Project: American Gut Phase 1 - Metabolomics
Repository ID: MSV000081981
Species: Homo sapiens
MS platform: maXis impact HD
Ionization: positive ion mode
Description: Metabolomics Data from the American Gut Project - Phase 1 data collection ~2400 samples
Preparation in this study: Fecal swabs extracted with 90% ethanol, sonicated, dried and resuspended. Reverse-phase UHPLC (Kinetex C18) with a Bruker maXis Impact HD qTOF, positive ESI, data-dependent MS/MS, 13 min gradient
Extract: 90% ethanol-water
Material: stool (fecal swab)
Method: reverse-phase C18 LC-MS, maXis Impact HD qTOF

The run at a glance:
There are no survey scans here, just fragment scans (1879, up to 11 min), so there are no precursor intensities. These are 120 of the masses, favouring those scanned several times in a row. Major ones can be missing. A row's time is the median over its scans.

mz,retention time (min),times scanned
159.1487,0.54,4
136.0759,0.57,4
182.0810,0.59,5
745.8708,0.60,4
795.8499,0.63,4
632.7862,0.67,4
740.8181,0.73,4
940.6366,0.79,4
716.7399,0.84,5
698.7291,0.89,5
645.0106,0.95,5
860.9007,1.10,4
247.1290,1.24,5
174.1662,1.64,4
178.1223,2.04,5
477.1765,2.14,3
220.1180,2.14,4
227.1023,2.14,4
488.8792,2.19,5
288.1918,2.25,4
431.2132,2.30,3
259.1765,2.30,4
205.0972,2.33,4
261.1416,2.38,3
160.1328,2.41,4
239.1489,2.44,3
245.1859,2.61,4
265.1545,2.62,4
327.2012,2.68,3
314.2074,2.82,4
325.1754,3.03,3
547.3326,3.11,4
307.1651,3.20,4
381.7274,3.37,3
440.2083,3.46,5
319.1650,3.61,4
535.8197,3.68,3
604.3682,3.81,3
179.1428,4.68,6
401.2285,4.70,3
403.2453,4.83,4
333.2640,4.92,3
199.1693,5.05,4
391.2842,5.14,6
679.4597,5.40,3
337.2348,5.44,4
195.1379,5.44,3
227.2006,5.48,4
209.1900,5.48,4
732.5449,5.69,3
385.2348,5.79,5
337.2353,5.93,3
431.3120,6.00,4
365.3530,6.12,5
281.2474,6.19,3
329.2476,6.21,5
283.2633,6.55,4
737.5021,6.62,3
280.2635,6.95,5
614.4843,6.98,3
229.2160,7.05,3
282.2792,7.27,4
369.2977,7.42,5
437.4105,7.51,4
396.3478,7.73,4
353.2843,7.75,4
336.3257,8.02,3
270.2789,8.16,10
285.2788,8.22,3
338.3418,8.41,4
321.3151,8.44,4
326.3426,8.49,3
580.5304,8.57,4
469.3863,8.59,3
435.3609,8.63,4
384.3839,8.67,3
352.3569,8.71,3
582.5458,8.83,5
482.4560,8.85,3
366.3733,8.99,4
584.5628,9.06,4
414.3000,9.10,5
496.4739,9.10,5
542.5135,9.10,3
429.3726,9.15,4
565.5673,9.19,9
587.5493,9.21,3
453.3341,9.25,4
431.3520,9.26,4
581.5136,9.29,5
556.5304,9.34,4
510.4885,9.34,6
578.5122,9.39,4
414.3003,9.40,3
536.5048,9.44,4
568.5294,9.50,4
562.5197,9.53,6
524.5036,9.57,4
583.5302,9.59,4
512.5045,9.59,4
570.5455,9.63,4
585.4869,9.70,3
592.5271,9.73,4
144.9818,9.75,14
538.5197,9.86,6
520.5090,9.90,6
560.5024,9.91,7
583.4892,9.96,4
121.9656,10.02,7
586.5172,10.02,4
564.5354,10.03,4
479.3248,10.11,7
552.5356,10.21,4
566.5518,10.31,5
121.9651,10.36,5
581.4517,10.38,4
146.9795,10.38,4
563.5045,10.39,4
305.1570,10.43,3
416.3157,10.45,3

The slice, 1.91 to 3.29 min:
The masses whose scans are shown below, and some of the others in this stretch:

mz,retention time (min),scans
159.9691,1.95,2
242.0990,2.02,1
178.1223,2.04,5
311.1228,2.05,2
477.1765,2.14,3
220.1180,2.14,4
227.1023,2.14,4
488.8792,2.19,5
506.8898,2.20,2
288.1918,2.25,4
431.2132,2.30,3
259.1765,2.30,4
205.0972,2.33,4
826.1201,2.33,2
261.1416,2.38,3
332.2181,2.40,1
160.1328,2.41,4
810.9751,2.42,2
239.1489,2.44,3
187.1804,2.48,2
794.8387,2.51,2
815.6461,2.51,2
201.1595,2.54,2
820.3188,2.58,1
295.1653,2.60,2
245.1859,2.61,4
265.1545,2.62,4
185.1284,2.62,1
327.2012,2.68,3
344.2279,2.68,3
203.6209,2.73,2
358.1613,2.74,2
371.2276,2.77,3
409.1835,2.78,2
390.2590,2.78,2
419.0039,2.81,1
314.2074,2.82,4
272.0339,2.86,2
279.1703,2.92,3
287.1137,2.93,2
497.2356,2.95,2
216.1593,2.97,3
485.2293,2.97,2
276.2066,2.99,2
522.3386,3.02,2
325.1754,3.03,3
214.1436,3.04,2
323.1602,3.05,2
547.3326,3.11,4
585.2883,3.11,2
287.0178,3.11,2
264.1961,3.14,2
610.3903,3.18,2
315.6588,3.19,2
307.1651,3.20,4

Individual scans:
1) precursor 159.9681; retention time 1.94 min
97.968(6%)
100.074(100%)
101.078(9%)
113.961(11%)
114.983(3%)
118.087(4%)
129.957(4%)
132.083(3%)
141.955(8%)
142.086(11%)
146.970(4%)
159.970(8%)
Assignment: Neutral losses: CH2O2 to 113.961.

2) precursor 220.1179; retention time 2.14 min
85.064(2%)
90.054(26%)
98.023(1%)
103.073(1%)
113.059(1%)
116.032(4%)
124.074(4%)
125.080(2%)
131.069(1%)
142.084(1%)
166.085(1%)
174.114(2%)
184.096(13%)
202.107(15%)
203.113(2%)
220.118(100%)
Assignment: [M+H]+, C9H17NO5, CC(C)(CO)C(O)C(=O)NCCC(=O)O, pantothenic acid [level 2] Isomers are not excluded.
Annotated peaks:
  85.064: C5H9O+
  90.054: C3H8NO2+
  98.023: C4H4NO2+
  113.059: C6H9O2+
  124.074: C7H10NO+
  131.069: C6H11O3+ (piece *C(=O)C(O)C(C)(C)CO)
  166.085: C9H12NO2+ (loss of 3 H2O)
  184.096: C9H14NO3+ (loss of 2 H2O)
  202.107: C9H16NO4+ (loss of H2O)
  220.118: C9H18NO5+ (precursor)

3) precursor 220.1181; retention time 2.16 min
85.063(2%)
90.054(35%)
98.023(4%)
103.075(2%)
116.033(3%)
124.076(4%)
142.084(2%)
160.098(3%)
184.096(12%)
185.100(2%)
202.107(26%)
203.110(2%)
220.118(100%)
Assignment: Level 2: pantothenic acid | C9H17NO5 | [M+H]+ | C(C)(C)(CO)C(O)C(=O)NCCC(=O)O Isomers are not excluded.
Annotated peaks:
  90.054: C3H8NO2+
  98.023: C4H4NO2+
  103.075: C5H11O2+ (piece *C(O)C(C)(C)CO)
  116.033: C4H6NO3+ (piece *C(=O)NCCC(=O)O)
  124.076: C7H10NO+
  184.096: C9H14NO3+ (loss of 2 H2O)
  202.107: C9H16NO4+ (loss of H2O)
  220.118: C9H18NO5+ (precursor)

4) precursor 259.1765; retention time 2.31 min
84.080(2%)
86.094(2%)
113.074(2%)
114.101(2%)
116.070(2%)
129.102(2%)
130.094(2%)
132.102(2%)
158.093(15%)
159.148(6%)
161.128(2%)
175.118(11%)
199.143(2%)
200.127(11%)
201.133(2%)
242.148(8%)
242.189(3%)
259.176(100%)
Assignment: Likely formula C11H22N4O3 ([M+H]+, ion C11H23N4O3+). Estimated probability 0.94. Class: Carboxylic acids and derivatives.
Annotated peaks:
  84.080: C5H10N+
  114.101: C5H12N3+
  116.070: C5H10NO2+
  129.102: C6H13N2O+
  158.093: C6H12N3O2+
  159.148: C8H19N2O+
  161.128: C7H17N2O2+ (loss of C4H6N2O)
  175.118: C6H15N4O2+ (loss of C5H8O)
  199.143: C10H19N2O2+ (loss of CH4N2O)
  200.127: C10H18NO3+ (loss of CH5N3)
  242.148: C11H20N3O3+ (loss of NH3)
  259.176: C11H23N4O3+ (precursor)

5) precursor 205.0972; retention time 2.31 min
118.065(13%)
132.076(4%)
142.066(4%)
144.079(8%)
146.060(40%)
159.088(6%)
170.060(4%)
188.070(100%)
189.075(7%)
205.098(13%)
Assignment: Tryptophan, C11H12N2O2, [M+H]+, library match (level 2). SMILES NC(Cc1c[nH]c2ccccc12)C(=O)O Could also be O=C(O)CNCc1c[nH]c2ccccc12.
Annotated peaks:
  118.065: C8H8N+ (loss of C3H5NO2)
  146.060: C9H8NO+ (loss of C2H5NO)
  170.060: C11H8NO+ (loss of H2O + NH3)
  188.070: C11H10NO2+ (loss of NH3)
  205.098: C11H13N2O2+ (precursor)

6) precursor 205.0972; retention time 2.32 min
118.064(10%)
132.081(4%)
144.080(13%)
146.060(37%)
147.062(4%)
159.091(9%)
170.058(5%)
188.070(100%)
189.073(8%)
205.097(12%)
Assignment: [M+H]+ of Tryptophan (C11H12N2O2); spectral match. NC(Cc1c[nH]c2ccccc12)C(=O)O Ambiguous: O=C(O)CNCc1c[nH]c2ccccc12 fits too.
Annotated peaks:
  118.064: C8H8N+ (loss of C3H5NO2)
  132.081: C9H10N+ (loss of C2H3NO2)
  144.080: C10H10N+ (loss of CH3NO2)
  146.060: C9H8NO+ (loss of C2H5NO)
  159.091: C10H11N2+ (loss of CH2O2)
  188.070: C11H10NO2+ (loss of NH3)
  205.097: C11H13N2O2+ (precursor)

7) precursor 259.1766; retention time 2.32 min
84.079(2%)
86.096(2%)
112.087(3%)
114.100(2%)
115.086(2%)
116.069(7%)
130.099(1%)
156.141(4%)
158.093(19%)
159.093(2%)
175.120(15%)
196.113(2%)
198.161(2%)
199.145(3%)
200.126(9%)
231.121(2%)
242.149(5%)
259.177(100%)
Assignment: Likely formula C11H22N4O3 ([M+H]+, ion C11H23N4O3+). Estimated probability 0.94.
Structure candidates for C11H22N4O3 [M+H]+, most likely first:
  Arg-C5:0, CCCCC(=O)NC(CCCNC(=N)N)C(=O)O (in silico) 0.12
  CC(C)CC(=O)NC(CCCNC(=N)N)C(=O)O (in silico) 0.06
  not listed 0.82
Annotated peaks:
  86.096: C5H12N+
  112.087: C5H10N3+
  115.086: C5H11N2O+
  242.149: C11H20N3O3+ (loss of NH3)
  259.177: C11H23N4O3+ (precursor)

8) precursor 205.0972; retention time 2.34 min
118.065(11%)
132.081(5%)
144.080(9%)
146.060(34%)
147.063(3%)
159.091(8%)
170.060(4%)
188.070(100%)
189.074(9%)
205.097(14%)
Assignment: C11H12N2O2, seen as [M+H]+. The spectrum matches Tryptophan, NC(Cc1c[nH]c2ccccc12)C(=O)O (MSI level 2). Alternative with the same formula: O=C(O)CNCc1c[nH]c2ccccc12.
Annotated peaks:
  118.065: C8H8N+ (loss of C3H5NO2)
  132.081: C9H10N+ (loss of C2H3NO2)
  144.080: C10H10N+ (loss of CH3NO2)
  146.060: C9H8NO+ (loss of C2H5NO)
  159.091: C10H11N2+ (loss of CH2O2)
  170.060: C11H8NO+ (loss of H2O + NH3)
  188.070: C11H10NO2+ (loss of NH3)
  205.097: C11H13N2O2+ (precursor)

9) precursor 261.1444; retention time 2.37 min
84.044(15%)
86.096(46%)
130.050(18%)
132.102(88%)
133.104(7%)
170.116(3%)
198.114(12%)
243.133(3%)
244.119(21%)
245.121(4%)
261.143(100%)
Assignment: [M+H]+ of gamma-Glutamylleucine (C11H20N2O5); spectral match. CC(C)CC(NC(=O)CCC(N)C(=O)O)C(=O)O Regioisomers cannot be ruled out by MS2.
Annotated peaks:
  84.044: C4H6NO+
  86.096: C5H12N+
  130.050: C5H8NO3+
  132.102: C6H14NO2+
  243.133: C11H19N2O4+ (loss of H2O)
  261.143: C11H21N2O5+ (precursor)

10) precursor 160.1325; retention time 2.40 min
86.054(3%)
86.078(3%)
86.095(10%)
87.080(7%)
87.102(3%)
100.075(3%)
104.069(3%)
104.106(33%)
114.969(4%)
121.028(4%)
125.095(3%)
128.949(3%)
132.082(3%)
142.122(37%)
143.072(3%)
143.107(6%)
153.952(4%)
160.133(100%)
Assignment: Ion formula C8H18NO2+; adduct and structure open. Estimated probability 1.00.
Annotated peaks:
  87.080: C5H11O+ (loss of C3H7NO)
  100.075: C5H10NO+ (loss of C3H8O)
  104.106: C5H14NO+ (loss of C3H4O)
  125.095: C8H13O+ (loss of H2O + NH3)
  142.122: C8H16NO+ (loss of H2O)
  143.107: C8H15O2+ (loss of NH3)
  160.133: C8H18NO2+ (precursor)

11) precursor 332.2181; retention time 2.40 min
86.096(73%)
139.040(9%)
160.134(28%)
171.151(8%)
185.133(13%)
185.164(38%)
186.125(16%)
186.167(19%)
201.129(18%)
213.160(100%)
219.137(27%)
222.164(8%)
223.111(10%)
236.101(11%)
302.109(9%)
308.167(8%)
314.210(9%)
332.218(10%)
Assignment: Ion formula C15H30N3O5+; adduct and structure open. Estimated probability 0.92.
Structure candidates for C15H29N3O5 [M+H]+, most likely first:
  Leu-Val-Thr, CC(C)CC(N)C(=O)NC(C(=O)NC(C(=O)O)C(C)O)C(C)C 0.06
  Marimastat, CNC(=O)C(NC(=O)C(CC(C)C)C(O)C(=O)NO)C(C)(C)C 0.04
  Ile-Val-Thr, CCC(C)C(N)C(=O)NC(C(=O)NC(C(=O)O)C(C)O)C(C)C 0.03
  not listed 0.87
Annotated peaks:
  86.096: C5H12N+
  185.164: C10H21N2O+
  213.160: C11H21N2O2+
  219.137: C14H19O2+
  332.218: C15H30N3O5+ (precursor)

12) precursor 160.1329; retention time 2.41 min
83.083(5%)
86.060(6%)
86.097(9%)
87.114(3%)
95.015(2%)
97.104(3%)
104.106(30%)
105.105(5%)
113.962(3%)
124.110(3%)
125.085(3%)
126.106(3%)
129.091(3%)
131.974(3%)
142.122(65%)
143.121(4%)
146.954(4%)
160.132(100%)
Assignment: Ion formula C8H18NO2+; adduct and structure open. Estimated probability 1.00.
Annotated peaks:
  86.060: C4H8NO+ (loss of C4H10O)
  86.097: C5H12N+ (loss of C3H6O2)
  104.106: C5H14NO+ (loss of C3H4O)
  129.091: C7H13O2+ (loss of CH5N)
  142.122: C8H16NO+ (loss of H2O)
  160.132: C8H18NO2+ (precursor)

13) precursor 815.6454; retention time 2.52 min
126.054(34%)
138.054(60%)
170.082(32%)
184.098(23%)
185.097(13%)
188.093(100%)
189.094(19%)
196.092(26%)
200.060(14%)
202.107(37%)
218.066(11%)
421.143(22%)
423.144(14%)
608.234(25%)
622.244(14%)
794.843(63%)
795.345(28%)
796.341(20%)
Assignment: Fragments with one fitting formula: 138.054 C7H8NO2+, 126.054 C6H8NO2+.

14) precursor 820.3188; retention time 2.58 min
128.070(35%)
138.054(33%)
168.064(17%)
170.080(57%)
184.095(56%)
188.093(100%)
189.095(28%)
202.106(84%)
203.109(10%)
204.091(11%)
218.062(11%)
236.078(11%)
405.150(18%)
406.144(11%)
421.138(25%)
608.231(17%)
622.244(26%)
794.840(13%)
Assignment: Fragments with one fitting formula: 168.064 C8H10NO3+, 138.054 C7H8NO2+, 128.070 C6H10NO2+.

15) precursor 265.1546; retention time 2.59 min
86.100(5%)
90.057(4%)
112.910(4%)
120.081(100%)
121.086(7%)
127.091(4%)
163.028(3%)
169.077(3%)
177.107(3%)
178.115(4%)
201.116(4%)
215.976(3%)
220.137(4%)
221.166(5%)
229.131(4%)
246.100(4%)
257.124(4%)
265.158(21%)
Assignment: Likely formula C14H20N2O3 ([M+H]+, ion C14H21N2O3+). Estimated probability 0.96.
Annotated peaks:
  120.081: C8H10N+

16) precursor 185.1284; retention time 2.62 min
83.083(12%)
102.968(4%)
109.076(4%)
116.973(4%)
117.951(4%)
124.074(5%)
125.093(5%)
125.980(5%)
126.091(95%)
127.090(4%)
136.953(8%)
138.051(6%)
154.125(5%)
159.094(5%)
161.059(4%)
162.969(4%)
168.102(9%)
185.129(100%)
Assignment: Likely formula C9H16N2O2 ([M+H]+, ion C9H17N2O2+). Estimated probability 0.96.
Annotated peaks:
  109.076: C6H9N2+ (loss of C3H8O2)
  124.074: C7H10NO+ (loss of C2H7NO)
  126.091: C7H12NO+ (loss of C2H5NO)
  168.102: C9H14NO2+ (loss of NH3)
  185.129: C9H17N2O2+ (precursor)

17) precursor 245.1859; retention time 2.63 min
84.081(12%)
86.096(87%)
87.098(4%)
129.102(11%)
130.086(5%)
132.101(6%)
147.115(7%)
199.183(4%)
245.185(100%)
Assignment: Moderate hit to Leucylleucine, CC(C)CC(N)C(=O)NC(CC(C)C)C(=O)O; C12H24N2O3 as [M+H]+. The formula is firmer than the structure. Alternative with the same formula: H-Leu-Ile-OH (CCC(C)C(NC(=O)C(N)CC(C)C)C(=O)O).
Annotated peaks:
  86.096: C5H12N+
  129.102: C6H13N2O+
  132.101: C6H14NO2+
  245.185: C12H25N2O3+ (precursor)

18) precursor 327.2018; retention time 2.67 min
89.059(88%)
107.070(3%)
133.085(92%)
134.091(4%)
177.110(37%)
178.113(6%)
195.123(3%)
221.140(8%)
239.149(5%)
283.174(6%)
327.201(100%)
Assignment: Best structure, with high confidence: heptaethylene glycol, OCCOCCOCCOCCOCCOCCOCCO (C14H30O8, [M+H]+). Estimated probability 0.96. Class: Organooxygen compounds.
Structure candidates for C14H30O8 [M+H]+, most likely first:
  heptaethylene glycol, OCCOCCOCCOCCOCCOCCOCCO 0.96
  not listed 0.04
Annotated peaks:
  89.059: C4H9O2+ (piece *CCOCCO)
  133.085: C6H13O3+ (piece *CCOCCOCCO)
  239.149: C10H23O6+ (piece *OCCOCCOCCOCCOCCO)
  283.174: C12H27O7+ (loss of C2H4O)
  327.201: C14H31O8+ (precursor)

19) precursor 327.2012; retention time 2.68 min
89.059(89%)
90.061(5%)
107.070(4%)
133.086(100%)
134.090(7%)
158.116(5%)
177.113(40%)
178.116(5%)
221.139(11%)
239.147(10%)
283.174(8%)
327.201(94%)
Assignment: Best structure, with high confidence: heptaethylene glycol, OCCOCCOCCOCCOCCOCCOCCO (C14H30O8, [M+H]+). Estimated probability 0.96.
Structure candidates for C14H30O8 [M+H]+, most likely first:
  heptaethylene glycol, OCCOCCOCCOCCOCCOCCOCCO 0.96
  not listed 0.04
Annotated peaks:
  89.059: C4H9O2+ (piece *CCOCCO)
  133.086: C6H13O3+ (piece *CCOCCOCCO)
  239.147: C10H23O6+ (piece *OCCOCCOCCOCCOCCO)
  283.174: C12H27O7+ (loss of C2H4O)
  327.201: C14H31O8+ (precursor)

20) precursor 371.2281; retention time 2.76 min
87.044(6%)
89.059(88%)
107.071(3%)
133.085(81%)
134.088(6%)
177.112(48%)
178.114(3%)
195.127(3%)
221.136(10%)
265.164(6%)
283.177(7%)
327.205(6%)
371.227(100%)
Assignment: Best structure, with high confidence: Octaethylene glycol, OCCOCCOCCOCCOCCOCCOCCOCCO (C16H34O9, [M+H]+). Estimated probability 0.90.
Structure candidates for C16H34O9 [M+H]+, most likely first:
  Octaethylene glycol, OCCOCCOCCOCCOCCOCCOCCOCCO 0.90
  not listed 0.10
Annotated peaks:
  87.044: C4H7O2+
  89.059: C4H9O2+ (piece *CCOCCO)
  133.085: C6H13O3+ (piece *CCOCCOCCO)
  177.112: C8H17O4+ (piece *CCOCCOCCOCCO)
  265.164: C12H25O6+ (piece *CCOCCOCCOCCOCCOCCO)
  371.227: C16H35O9+ (precursor)

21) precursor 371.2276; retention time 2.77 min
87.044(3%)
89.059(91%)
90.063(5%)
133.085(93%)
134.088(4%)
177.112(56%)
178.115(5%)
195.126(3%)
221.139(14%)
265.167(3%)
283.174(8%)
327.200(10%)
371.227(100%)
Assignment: Best structure, with high confidence: Octaethylene glycol, OCCOCCOCCOCCOCCOCCOCCOCCO (C16H34O9, [M+H]+). Estimated probability 0.90.
Structure candidates for C16H34O9 [M+H]+, most likely first:
  Octaethylene glycol, OCCOCCOCCOCCOCCOCCOCCOCCO 0.90
  not listed 0.10
Annotated peaks:
  89.059: C4H9O2+ (piece *CCOCCO)
  133.085: C6H13O3+ (piece *CCOCCOCCO)
  177.112: C8H17O4+ (piece *CCOCCOCCOCCO)
  283.174: C12H27O7+ (piece *OCCOCCOCCOCCOCCOCCO)
  327.200: C14H31O8+ (loss of C2H4O)
  371.227: C16H35O9+ (precursor)

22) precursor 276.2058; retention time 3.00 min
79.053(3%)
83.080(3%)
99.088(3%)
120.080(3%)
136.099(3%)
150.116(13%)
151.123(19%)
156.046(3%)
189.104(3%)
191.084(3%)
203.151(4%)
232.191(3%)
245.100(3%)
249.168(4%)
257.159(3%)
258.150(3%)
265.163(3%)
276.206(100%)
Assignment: Fragments with one fitting formula: 120.080 C8H10N+.

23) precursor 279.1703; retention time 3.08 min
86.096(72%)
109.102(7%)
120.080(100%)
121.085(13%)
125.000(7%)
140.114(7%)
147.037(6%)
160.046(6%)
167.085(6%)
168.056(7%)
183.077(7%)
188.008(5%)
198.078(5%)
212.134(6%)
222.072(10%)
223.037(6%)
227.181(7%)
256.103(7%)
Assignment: Likely formula C15H22N2O3 ([M+H]+, ion C15H23N2O3+). Estimated probability 0.94. Class: Carboxylic acids and derivatives.
Annotated peaks:
  86.096: C5H12N+
  120.080: C8H10N+
  167.085: C13H11+

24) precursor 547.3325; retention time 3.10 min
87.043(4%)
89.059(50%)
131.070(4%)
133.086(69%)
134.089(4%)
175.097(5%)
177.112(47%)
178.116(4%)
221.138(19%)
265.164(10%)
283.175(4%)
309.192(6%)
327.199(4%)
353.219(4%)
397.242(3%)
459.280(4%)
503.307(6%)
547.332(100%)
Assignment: Ion formula C24H51O13+; adduct and structure open. Estimated probability 0.99.
Annotated peaks:
  87.043: C4H7O2+
  89.059: C4H9O2+
  131.070: C6H11O3+
  133.086: C6H13O3+
  175.097: C8H15O4+
  177.112: C8H17O4+
  221.138: C10H21O5+
  265.164: C12H25O6+
  327.199: C14H31O8+
  397.242: C18H37O9+
  459.280: C20H43O11+ (loss of C4H8O2)
  547.332: C24H51O13+ (precursor)

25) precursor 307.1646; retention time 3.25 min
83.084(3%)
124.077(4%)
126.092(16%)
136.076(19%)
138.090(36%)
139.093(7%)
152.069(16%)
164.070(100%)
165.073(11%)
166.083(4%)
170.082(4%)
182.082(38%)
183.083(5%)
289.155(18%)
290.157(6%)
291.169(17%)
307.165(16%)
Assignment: Ion formula C16H23N2O4+; adduct and structure open. Estimated probability 0.99.
Annotated peaks:
  136.076: C8H10NO+
  138.090: C8H12NO+
  152.069: C8H10NO2+
  164.070: C9H10NO2+
  307.165: C16H23N2O4+ (precursor)

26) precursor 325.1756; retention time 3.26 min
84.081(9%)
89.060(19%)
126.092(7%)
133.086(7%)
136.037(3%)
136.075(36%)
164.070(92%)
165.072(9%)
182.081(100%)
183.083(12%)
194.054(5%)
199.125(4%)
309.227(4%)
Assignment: Tentative composition C16H25N2O5+. Another ion of the same compound would help confirm this. Estimated probability 0.70.
Annotated peaks:
  84.081: C5H10N+
  89.060: C4H9O2+
  133.086: C6H13O3+
  136.075: C8H10NO+
  164.070: C9H10NO2+
  182.081: C9H12NO3+

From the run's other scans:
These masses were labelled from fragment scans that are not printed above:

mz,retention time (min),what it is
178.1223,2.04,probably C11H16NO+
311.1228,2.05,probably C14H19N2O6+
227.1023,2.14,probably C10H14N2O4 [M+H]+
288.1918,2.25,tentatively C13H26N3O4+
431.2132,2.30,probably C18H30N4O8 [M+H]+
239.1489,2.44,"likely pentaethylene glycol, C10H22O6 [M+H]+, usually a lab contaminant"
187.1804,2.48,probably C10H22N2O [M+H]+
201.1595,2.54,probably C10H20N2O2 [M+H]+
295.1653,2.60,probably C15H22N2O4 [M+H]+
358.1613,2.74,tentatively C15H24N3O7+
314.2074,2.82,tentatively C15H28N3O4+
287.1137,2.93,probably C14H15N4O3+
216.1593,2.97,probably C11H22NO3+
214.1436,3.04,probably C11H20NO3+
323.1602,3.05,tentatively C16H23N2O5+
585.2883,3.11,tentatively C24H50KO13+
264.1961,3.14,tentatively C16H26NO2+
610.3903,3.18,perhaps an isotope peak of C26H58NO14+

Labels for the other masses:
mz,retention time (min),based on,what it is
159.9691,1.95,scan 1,no label
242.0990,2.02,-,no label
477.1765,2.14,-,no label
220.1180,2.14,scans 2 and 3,"putatively pantothenic acid, C9H17NO5 [M+H]+"
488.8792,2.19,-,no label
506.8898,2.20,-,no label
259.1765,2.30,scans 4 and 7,probably C11H22N4O3 [M+H]+
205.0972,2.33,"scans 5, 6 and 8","putatively Tryptophan or an isomer, C11H12N2O2 [M+H]+"
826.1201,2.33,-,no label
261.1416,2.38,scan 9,"putatively gamma-Glutamylleucine or an isomer, C11H20N2O5 [M+H]+"
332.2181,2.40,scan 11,C15H30N3O5+
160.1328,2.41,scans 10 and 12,C8H18NO2+
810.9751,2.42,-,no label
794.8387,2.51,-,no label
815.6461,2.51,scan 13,no label
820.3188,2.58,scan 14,no label
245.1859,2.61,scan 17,"tentatively Leucylleucine or an isomer, C12H24N2O3 [M+H]+"
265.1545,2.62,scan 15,probably C14H20N2O3 [M+H]+
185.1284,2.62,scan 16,probably C9H16N2O2 [M+H]+
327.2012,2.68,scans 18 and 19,"heptaethylene glycol, C14H30O8 [M+H]+, usually a lab contaminant"
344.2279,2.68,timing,"probably [M+NH4]+ of the molecule that gives 327.2012 (heptaethylene glycol), usually a lab contaminant"
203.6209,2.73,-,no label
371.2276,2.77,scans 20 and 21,"Octaethylene glycol, C16H34O9 [M+H]+, usually a lab contaminant"
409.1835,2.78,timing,"probably [M+K]+ of the molecule that gives 371.2276 (Octaethylene glycol), usually a lab contaminant"
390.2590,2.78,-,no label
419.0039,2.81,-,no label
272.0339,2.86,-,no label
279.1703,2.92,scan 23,probably C15H22N2O3 [M+H]+
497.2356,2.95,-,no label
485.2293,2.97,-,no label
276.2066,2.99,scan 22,no label
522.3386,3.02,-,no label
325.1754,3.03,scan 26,tentatively C16H25N2O5+
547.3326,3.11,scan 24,C24H51O13+
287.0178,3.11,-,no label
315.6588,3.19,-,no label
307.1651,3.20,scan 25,C16H23N2O4+

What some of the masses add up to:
- At 2.68 min, 2 masses probably come from one molecule, heptaethylene glycol (C14H30O8), usually a lab contaminant: 327.2012 [M+H]+ and 344.2279 [M+NH4]+.
- At 2.77 min, 2 masses probably come from one molecule, Octaethylene glycol (C16H34O9), usually a lab contaminant: 371.2276 [M+H]+ and 409.1835 [M+K]+.